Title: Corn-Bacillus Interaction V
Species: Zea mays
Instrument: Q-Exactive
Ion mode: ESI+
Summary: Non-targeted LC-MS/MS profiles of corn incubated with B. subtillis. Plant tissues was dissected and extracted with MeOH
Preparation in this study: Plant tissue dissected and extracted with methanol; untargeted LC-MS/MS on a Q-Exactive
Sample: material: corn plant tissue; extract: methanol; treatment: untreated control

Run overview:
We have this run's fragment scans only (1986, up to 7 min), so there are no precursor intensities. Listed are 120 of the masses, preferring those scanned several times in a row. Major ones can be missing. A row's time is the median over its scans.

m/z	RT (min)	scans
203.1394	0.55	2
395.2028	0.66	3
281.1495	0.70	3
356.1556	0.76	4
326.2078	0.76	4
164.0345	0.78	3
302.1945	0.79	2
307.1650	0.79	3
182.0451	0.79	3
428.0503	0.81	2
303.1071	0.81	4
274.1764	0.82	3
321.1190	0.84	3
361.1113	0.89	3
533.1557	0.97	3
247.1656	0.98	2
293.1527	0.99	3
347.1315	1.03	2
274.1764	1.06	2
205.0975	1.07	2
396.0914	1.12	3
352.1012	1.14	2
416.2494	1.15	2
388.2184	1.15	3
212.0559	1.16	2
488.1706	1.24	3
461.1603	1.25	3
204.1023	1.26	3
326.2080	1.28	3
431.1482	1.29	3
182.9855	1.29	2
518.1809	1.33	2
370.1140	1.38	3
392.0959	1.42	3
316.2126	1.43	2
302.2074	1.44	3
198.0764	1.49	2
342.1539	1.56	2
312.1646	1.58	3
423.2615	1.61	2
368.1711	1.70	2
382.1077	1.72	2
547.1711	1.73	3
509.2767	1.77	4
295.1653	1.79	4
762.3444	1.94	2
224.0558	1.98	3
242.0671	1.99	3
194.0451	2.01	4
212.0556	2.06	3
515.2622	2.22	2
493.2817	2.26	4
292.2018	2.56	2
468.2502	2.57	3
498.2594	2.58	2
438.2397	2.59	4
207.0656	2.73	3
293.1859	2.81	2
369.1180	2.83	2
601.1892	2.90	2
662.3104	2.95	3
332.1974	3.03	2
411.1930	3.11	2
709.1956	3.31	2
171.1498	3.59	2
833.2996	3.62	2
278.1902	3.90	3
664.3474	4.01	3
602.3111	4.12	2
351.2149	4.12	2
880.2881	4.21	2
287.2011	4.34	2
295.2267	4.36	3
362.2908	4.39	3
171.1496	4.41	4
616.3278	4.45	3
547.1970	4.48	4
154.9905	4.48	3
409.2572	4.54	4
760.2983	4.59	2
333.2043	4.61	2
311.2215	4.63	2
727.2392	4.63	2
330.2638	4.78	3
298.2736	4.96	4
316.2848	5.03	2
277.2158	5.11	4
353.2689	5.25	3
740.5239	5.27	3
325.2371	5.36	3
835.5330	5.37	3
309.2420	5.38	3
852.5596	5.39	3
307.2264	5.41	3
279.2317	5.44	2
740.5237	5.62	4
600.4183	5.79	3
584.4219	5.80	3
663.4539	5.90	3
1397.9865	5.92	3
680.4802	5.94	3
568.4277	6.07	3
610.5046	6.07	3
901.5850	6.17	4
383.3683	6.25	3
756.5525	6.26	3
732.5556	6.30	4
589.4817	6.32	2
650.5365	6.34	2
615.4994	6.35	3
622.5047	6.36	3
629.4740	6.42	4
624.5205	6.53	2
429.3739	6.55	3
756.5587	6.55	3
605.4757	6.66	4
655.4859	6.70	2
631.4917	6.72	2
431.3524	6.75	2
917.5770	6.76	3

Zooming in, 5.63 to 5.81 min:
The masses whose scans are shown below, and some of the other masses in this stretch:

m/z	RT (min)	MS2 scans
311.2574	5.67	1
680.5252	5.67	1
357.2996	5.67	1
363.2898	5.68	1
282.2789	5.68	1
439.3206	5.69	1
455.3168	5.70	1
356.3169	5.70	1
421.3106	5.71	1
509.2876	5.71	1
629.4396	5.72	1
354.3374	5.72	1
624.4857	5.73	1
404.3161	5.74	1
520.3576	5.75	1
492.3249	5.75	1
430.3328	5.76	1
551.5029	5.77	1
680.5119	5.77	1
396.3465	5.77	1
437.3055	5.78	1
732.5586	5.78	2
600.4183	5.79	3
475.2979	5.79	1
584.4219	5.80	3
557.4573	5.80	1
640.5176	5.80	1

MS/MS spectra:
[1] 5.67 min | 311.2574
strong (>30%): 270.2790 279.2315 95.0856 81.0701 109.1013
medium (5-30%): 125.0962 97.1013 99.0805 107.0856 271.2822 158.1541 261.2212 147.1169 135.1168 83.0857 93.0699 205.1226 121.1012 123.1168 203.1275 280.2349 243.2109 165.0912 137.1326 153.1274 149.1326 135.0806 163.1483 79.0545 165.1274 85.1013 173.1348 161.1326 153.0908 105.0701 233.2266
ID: Ion formula C19H35O3+; adduct and structure open. Likely class: Fatty Acyls.
Annotated peaks: 79.0545 = C6H7+ | 81.0701 = C6H9+ | 83.0857 = C6H11+ | 85.1013 = C6H13+ | 93.0699 = C7H9+ | 95.0856 = C7H11+ | 97.1013 = C7H13+ | 99.0805 = C6H11O+ | 105.0701 = C8H9+ | 107.0856 = C8H11+ | 109.1013 = C8H13+ | 121.1012 = C9H13+ (loss of C10H22O3) | 123.1168 = C9H15+ (loss of C10H20O3) | 125.0962 = C8H13O+ (loss of C11H22O2) | 135.0806 = C9H11O+ | 135.1168 = C10H15+ (loss of C9H20O3) | 137.1326 = C10H17+ (loss of C9H18O3) | 147.1169 = C11H15+ | 149.1326 = C11H17+ (loss of C8H18O3) | 153.0908 = C9H13O2+ (loss of C10H22O) | 153.1274 = C10H17O+ (loss of C9H18O2) | 161.1326 = C12H17+ | 163.1483 = C12H19+ (loss of C7H16O3) | 165.0912 = C10H13O2+ | 165.1274 = C11H17O+ (loss of C8H18O2) | 233.2266 = C17H29+ (loss of C2H6O3) | 243.2109 = C18H27+ | 261.2212 = C18H29O+ | 279.2315 = C18H31O2+ (loss of CH4O)

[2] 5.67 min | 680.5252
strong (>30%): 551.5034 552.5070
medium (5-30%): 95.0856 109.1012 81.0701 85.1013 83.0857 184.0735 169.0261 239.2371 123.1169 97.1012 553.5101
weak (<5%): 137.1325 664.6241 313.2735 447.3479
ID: [M+NH4]+ of C36H71O8P; a weak lead is CCCCCCCCCCCCCCCC(=O)OCC(COP(=O)(O)OC)OC(=O)CCCCCCCCCCCCCCC or something close to it.
Annotated peaks: 81.0701 = C6H9+ | 83.0857 = C6H11+ | 85.1013 = C6H13+ | 95.0856 = C7H11+ | 97.1012 = C7H13+ | 109.1012 = C8H13+ | 123.1169 = C9H15+ | 169.0261 = C4H10O5P+ | 184.0735 = C5H15NO4P+ | 239.2371 = C16H31O+ | 551.5034 = C35H67O4+

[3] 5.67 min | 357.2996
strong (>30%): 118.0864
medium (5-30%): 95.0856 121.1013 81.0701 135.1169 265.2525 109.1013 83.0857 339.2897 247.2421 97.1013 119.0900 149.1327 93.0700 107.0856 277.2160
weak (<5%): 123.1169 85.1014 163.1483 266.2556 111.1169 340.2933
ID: Ion formula C21H41O4+; adduct and structure open.
Annotated peaks: 81.0701 = C6H9+ | 83.0857 = C6H11+ | 85.1014 = C6H13+ | 93.0700 = C7H9+ | 95.0856 = C7H11+ | 97.1013 = C7H13+ | 107.0856 = C8H11+ | 109.1013 = C8H13+ | 121.1013 = C9H13+ | 123.1169 = C9H15+ | 135.1169 = C10H15+ | 149.1327 = C11H17+ | 247.2421 = C18H31+ | 265.2525 = C18H33O+ (loss of C3H8O3) | 277.2160 = C18H29O2+ | 339.2897 = C21H39O3+ (loss of H2O)

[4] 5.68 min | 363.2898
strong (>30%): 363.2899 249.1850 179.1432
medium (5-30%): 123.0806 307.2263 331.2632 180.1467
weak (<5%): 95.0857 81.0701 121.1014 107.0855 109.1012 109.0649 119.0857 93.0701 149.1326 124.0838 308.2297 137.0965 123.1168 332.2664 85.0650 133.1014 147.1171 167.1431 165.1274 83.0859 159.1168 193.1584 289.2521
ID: [M+H]+ of C23H38O3; a weak lead is methyl 11-(3,4-dimethyl-5-pentylfuran-2-yl)undec-10-enoate, CCCCCc1oc(C=CCCCCCCCCC(=O)OC)c(C)c1C or something close to it.
Annotated peaks: 81.0701 = C6H9+ | 85.0650 = C5H9O+ | 93.0701 = C7H9+ | 95.0857 = C7H11+ | 107.0855 = C8H11+ | 109.0649 = C7H9O+ | 109.1012 = C8H13+ | 119.0857 = C9H11+ | 121.1014 = C9H13+ | 123.0806 = C8H11O+ | 123.1168 = C9H15+ | 133.1014 = C10H13+ | 137.0965 = C9H13O+ | 147.1171 = C11H15+ | 149.1326 = C11H17+ | 167.1431 = C11H19O+ (loss of C12H20O2) | 179.1432 = C12H19O+ (loss of C11H20O2) | 249.1850 = C16H25O2+ (loss of C7H14O) | 307.2263 = C19H31O3+ (loss of C4H8) | 331.2632 = C22H35O2+ (loss of CH4O) | 363.2899 = C23H39O3+ precursor

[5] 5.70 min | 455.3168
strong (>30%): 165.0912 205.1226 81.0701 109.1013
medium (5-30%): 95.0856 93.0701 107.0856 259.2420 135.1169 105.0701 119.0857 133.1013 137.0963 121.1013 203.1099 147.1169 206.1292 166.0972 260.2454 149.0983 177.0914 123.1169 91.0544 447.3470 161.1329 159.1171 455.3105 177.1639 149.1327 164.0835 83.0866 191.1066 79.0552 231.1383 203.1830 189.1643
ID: [M+H]+ of C29H42O4; a weak lead is 13'-carboxy-alpha-tocotrienol, CC(=CCCC(C)=CCCC1(C)CCc2c(C)c(O)c(C)c(C)c2O1)CCC=C(C)C(=O)O or something close to it. Likely class: Prenol lipids.
Chance of each structure for C29H42O4 [M+H]+: 13'-carboxy-alpha-tocotrienol, CC(=CCCC(C)=CCCC1(C)CCc2c(C)c(O)c(C)c(C)c2O1)CCC=C(C)C(=O)O: 0.36 | CC(=CCCC1(C)CCc2cc(O)c(C)c(C)c2O1)CCC=C(C)CC(C)C=C(C)C(=O)O: 0.07 | other: 0.57
Annotated peaks: 79.0552 = C6H7+ | 81.0701 = C6H9+ | 83.0866 = C6H11+ | 91.0544 = C7H7+ | 93.0701 = C7H9+ | 95.0856 = C7H11+ | 105.0701 = C8H9+ | 107.0856 = C8H11+ | 109.1013 = C8H13+ | 119.0857 = C9H11+ | 121.1013 = C9H13+ | 123.1169 = C9H15+ | 133.1013 = C10H13+ | 135.1169 = C10H15+ | 137.0963 = C9H13O+ | 147.1169 = C11H15+ | 149.1327 = C11H17+ | 159.1171 = C12H15+ | 161.1329 = C12H17+ | 165.0912 = C10H13O2+ | 177.0914 = C11H13O2+ | 177.1639 = C13H21+ | 189.1643 = C14H21+ | 191.1066 = C12H15O2+ | 205.1226 = C13H17O2+ | 206.1292 = C13H18O2+• | 231.1383 = C15H19O2+ | 259.2420 = C19H31+ (loss of C10H12O4)

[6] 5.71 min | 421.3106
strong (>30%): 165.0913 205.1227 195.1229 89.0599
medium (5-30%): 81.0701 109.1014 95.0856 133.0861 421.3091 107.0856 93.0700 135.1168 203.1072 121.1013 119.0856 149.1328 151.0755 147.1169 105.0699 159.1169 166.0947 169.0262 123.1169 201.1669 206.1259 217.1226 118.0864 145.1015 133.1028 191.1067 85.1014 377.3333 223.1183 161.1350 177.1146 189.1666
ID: Best ion formula, uncertain: C29H41O2+. Another ion of the same compound would help confirm this.
Annotated peaks: 81.0701 = C6H9+ | 85.1014 = C6H13+ | 93.0700 = C7H9+ | 95.0856 = C7H11+ | 105.0699 = C8H9+ | 107.0856 = C8H11+ | 109.1014 = C8H13+ | 119.0856 = C9H11+ | 121.1013 = C9H13+ | 123.1169 = C9H15+ | 135.1168 = C10H15+ | 145.1015 = C11H13+ | 147.1169 = C11H15+ | 149.1328 = C11H17+ | 151.0755 = C9H11O2+ | 159.1169 = C12H15+ | 165.0913 = C10H13O2+ | 191.1067 = C12H15O2+ | 203.1072 = C13H15O2+ | 205.1227 = C13H17O2+ | 217.1226 = C14H17O2+ | 421.3091 = C29H41O2+ precursor

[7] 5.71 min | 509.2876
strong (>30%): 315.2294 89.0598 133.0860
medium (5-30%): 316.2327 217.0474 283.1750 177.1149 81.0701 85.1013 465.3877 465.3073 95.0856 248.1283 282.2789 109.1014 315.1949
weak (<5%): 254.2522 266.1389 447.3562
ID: Ion C29H42NaO6+, likely [M+Na]+ of C29H42O6; structure open.
Annotated peaks: 81.0701 = C6H9+ | 85.1013 = C6H13+ | 95.0856 = C7H11+ | 109.1014 = C8H13+ | 217.0474 = C10H10NaO4+ | 315.2294 = C19H32NaO2+ (loss of C10H10O4)

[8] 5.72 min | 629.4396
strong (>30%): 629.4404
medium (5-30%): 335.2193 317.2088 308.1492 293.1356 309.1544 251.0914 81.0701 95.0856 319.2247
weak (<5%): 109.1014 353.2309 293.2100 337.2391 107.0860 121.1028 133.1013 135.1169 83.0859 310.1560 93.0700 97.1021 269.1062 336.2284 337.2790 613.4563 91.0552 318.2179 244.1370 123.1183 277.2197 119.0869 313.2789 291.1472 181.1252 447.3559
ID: Best ion formula, uncertain: C36H62NaO7+.
Annotated peaks: 81.0701 = C6H9+ | 83.0859 = C6H11+ | 91.0552 = C7H7+ | 93.0700 = C7H9+ | 95.0856 = C7H11+ | 97.1021 = C7H13+ | 107.0860 = C8H11+ | 109.1014 = C8H13+ | 133.1013 = C10H13+ | 135.1169 = C10H15+ | 251.0914 = C13H15O5+ | 293.1356 = C14H22NaO5+ | 317.2088 = C18H30NaO3+ | 319.2247 = C18H32NaO3+ | 335.2193 = C18H32NaO4+ | 337.2391 = C20H33O4+ | 629.4404 = C36H62NaO7+ precursor

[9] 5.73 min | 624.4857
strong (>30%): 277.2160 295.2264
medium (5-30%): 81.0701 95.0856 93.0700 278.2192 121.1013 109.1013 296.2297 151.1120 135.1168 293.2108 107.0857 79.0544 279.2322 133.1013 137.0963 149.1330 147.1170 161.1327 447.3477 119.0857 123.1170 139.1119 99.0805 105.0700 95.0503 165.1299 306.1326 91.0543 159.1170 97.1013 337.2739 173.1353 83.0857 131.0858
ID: Best ion formula, uncertain: C36H66NO7+.
Annotated peaks: 79.0544 = C6H7+ | 81.0701 = C6H9+ | 83.0857 = C6H11+ | 91.0543 = C7H7+ | 93.0700 = C7H9+ | 95.0856 = C7H11+ | 97.1013 = C7H13+ | 99.0805 = C6H11O+ | 105.0700 = C8H9+ | 107.0857 = C8H11+ | 109.1013 = C8H13+ | 119.0857 = C9H11+ | 121.1013 = C9H13+ | 123.1170 = C9H15+ | 131.0858 = C10H11+ | 133.1013 = C10H13+ | 135.1168 = C10H15+ | 137.0963 = C9H13O+ | 139.1119 = C9H15O+ | 147.1170 = C11H15+ | 149.1330 = C11H17+ | 151.1120 = C10H15O+ | 159.1170 = C12H15+ | 161.1327 = C12H17+ | 277.2160 = C18H29O2+ | 279.2322 = C18H31O2+ | 293.2108 = C18H29O3+ | 295.2264 = C18H31O3+ | 306.1326 = C16H20NO5+ | 337.2739 = C21H37O3+ | 447.3477 = C28H47O4+ (loss of C8H19NO3)

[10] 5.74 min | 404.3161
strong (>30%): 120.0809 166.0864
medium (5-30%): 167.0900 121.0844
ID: [M+H]+ of C25H41NO3; probably Phe-C16:0, CCCCCCCCCCCCCCCC(=O)NC(Cc1ccccc1)C(=O)O or a near isomer. Likely class: Carboxylic acids and derivatives.
Annotated peaks: 120.0809 = C8H10N+ | 166.0864 = C9H12NO2+

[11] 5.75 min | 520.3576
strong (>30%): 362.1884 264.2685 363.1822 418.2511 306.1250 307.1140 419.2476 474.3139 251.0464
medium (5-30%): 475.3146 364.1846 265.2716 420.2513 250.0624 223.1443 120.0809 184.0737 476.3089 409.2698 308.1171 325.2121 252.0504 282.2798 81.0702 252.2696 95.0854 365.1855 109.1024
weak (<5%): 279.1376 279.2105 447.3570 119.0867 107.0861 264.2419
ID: Mass differences fit C2H6O to 474.3139. By mass alone: 120.0809 C8H10N+, 95.0854 C7H11+, 81.0702 C6H9+. Formula: undetermined. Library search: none.

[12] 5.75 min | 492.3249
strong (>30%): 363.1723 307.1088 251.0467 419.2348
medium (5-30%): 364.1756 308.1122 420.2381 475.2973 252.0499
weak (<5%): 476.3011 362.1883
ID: [M+NH4]+ of C28H43O4P; best candidate, uncertain: bis(2,4-ditert-butylphenyl) hydrogen phosphate, CC(C)(C)c1ccc(OP(=O)(O)Oc2ccc(C(C)(C)C)cc2C(C)(C)C)c(C(C)(C)C)c1.
Chance of each structure for C28H43O4P [M+NH4]+: bis(2,4-ditert-butylphenyl) hydrogen phosphate, CC(C)(C)c1ccc(OP(=O)(O)Oc2ccc(C(C)(C)C)cc2C(C)(C)C)c(C(C)(C)C)c1: 0.64 | bis(2,6-ditert-butylphenyl) hydrogen phosphate, CC(C)(C)c1cccc(C(C)(C)C)c1OP(=O)(O)Oc1c(C(C)(C)C)cccc1C(C)(C)C: 0.04 | bis(3,5-ditert-butylphenyl) hydrogen phosphate, CC(C)(C)c1cc(OP(=O)(O)Oc2cc(C(C)(C)C)cc(C(C)(C)C)c2)cc(C(C)(C)C)c1: 0.03 | other: 0.29
Annotated peaks: 251.0467 = C12H12O4P+ | 307.1088 = C16H20O4P+ (loss of C12H27N) | 363.1723 = C20H28O4P+ (loss of C8H19N) | 419.2348 = C24H36O4P+ (loss of C4H11N) | 475.2973 = C28H44O4P+ (loss of NH3)

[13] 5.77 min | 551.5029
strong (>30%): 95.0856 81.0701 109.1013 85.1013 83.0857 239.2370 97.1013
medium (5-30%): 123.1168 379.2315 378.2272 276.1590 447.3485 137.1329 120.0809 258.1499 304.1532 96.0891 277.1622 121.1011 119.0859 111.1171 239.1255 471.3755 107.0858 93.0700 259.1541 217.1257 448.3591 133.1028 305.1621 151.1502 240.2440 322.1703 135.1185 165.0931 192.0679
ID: By mass alone: 137.1329 C10H17+, 123.1168 C9H15+, 121.1011 C9H13+, 120.0809 C8H10N+, 119.0859 C9H11+, 111.1171 C8H15+, 109.1013 C8H13+, 107.0858 C8H11+, 97.1013 C7H13+, 95.0856 C7H11+, 93.0700 C7H9+, 85.1013 C6H13+, 83.0857 C6H11+, 81.0701 C6H9+. Tentative formulas, best first: C35H67O4+, score 0.36. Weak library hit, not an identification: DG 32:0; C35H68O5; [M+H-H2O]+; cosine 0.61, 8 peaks. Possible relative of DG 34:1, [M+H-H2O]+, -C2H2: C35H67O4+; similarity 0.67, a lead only.

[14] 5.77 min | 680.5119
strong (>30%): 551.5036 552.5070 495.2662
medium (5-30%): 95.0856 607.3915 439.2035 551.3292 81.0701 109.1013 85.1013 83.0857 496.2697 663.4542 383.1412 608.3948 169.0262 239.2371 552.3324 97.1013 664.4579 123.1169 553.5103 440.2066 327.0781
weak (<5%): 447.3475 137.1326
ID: By mass alone: 123.1169 C9H15+, 109.1013 C8H13+, 97.1013 C7H13+, 95.0856 C7H11+, 85.1013 C6H13+, 83.0857 C6H11+, 81.0701 C6H9+. Formula: undetermined. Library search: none.

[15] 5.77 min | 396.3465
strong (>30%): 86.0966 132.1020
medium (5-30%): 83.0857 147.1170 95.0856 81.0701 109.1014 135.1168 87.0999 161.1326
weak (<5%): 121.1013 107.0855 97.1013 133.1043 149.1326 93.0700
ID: Ion C24H46NO3+, likely [M+H]+ of C24H45NO3; structure open. Likely class: Carboxylic acids and derivatives.
Annotated peaks: 81.0701 = C6H9+ | 83.0857 = C6H11+ | 86.0966 = C5H12N+ | 95.0856 = C7H11+ | 97.1013 = C7H13+ | 107.0855 = C8H11+ | 109.1014 = C8H13+ | 121.1013 = C9H13+ | 132.1020 = C6H14NO2+ | 135.1168 = C10H15+ | 147.1170 = C11H15+ | 161.1326 = C12H17+

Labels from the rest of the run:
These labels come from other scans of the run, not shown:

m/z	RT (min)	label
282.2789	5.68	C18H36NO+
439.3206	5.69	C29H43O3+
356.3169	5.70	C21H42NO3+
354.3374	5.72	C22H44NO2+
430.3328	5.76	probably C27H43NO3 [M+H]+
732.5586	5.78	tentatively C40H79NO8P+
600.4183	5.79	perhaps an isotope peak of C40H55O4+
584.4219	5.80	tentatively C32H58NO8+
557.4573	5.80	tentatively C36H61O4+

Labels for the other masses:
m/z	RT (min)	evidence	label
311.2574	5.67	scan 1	C19H35O3+
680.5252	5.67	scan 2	tentatively CCCCCCCCCCCCCCCC(=O)OCC(COP(=O)(O)OC)OC(=O)CCCCCCCCCCCCCCC or an isomer, C36H71O8P [M+NH4]+
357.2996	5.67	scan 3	C21H41O4+
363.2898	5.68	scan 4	tentatively methyl 11-(3,4-dimethyl-5-pentylfuran-2-yl)undec-10-enoate or an isomer, C23H38O3 [M+H]+
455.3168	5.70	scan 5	tentatively 13'-carboxy-alpha-tocotrienol or an isomer, C29H42O4 [M+H]+
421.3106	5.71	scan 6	tentatively C29H41O2+
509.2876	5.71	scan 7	probably C29H42O6 [M+Na]+
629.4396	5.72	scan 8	tentatively C36H62NaO7+
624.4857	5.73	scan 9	tentatively C36H66NO7+
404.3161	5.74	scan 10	likely Phe-C16:0 or an isomer, C25H41NO3 [M+H]+
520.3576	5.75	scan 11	unknown
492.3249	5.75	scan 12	tentatively bis(2,4-ditert-butylphenyl) hydrogen phosphate, C28H43O4P [M+NH4]+, usually a lab contaminant
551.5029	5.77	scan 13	unknown
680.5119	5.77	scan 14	unknown
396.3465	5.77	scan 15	probably C24H45NO3 [M+H]+
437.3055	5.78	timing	probably [M+H-H2O]+ of the molecule that gives 455.3168 (tentatively 13'-carboxy-alpha-tocotrienol or an isomer)
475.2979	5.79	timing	probably [M+H]+ of the molecule that gives 492.3249 (C28H43O4P), usually a lab contaminant
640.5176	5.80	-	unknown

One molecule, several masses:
- At 5.70 min, 2 masses probably come from one molecule, tentatively 13'-carboxy-alpha-tocotrienol or an isomer (C29H42O4): 455.3168 [M+H]+ and 437.3055 [M+H-H2O]+.
- At 5.75 min, 2 masses probably come from one molecule, tentatively bis(2,4-ditert-butylphenyl) hydrogen phosphate (C28H43O4P), usually a lab contaminant: 492.3249 [M+NH4]+ and 475.2979 [M+H]+.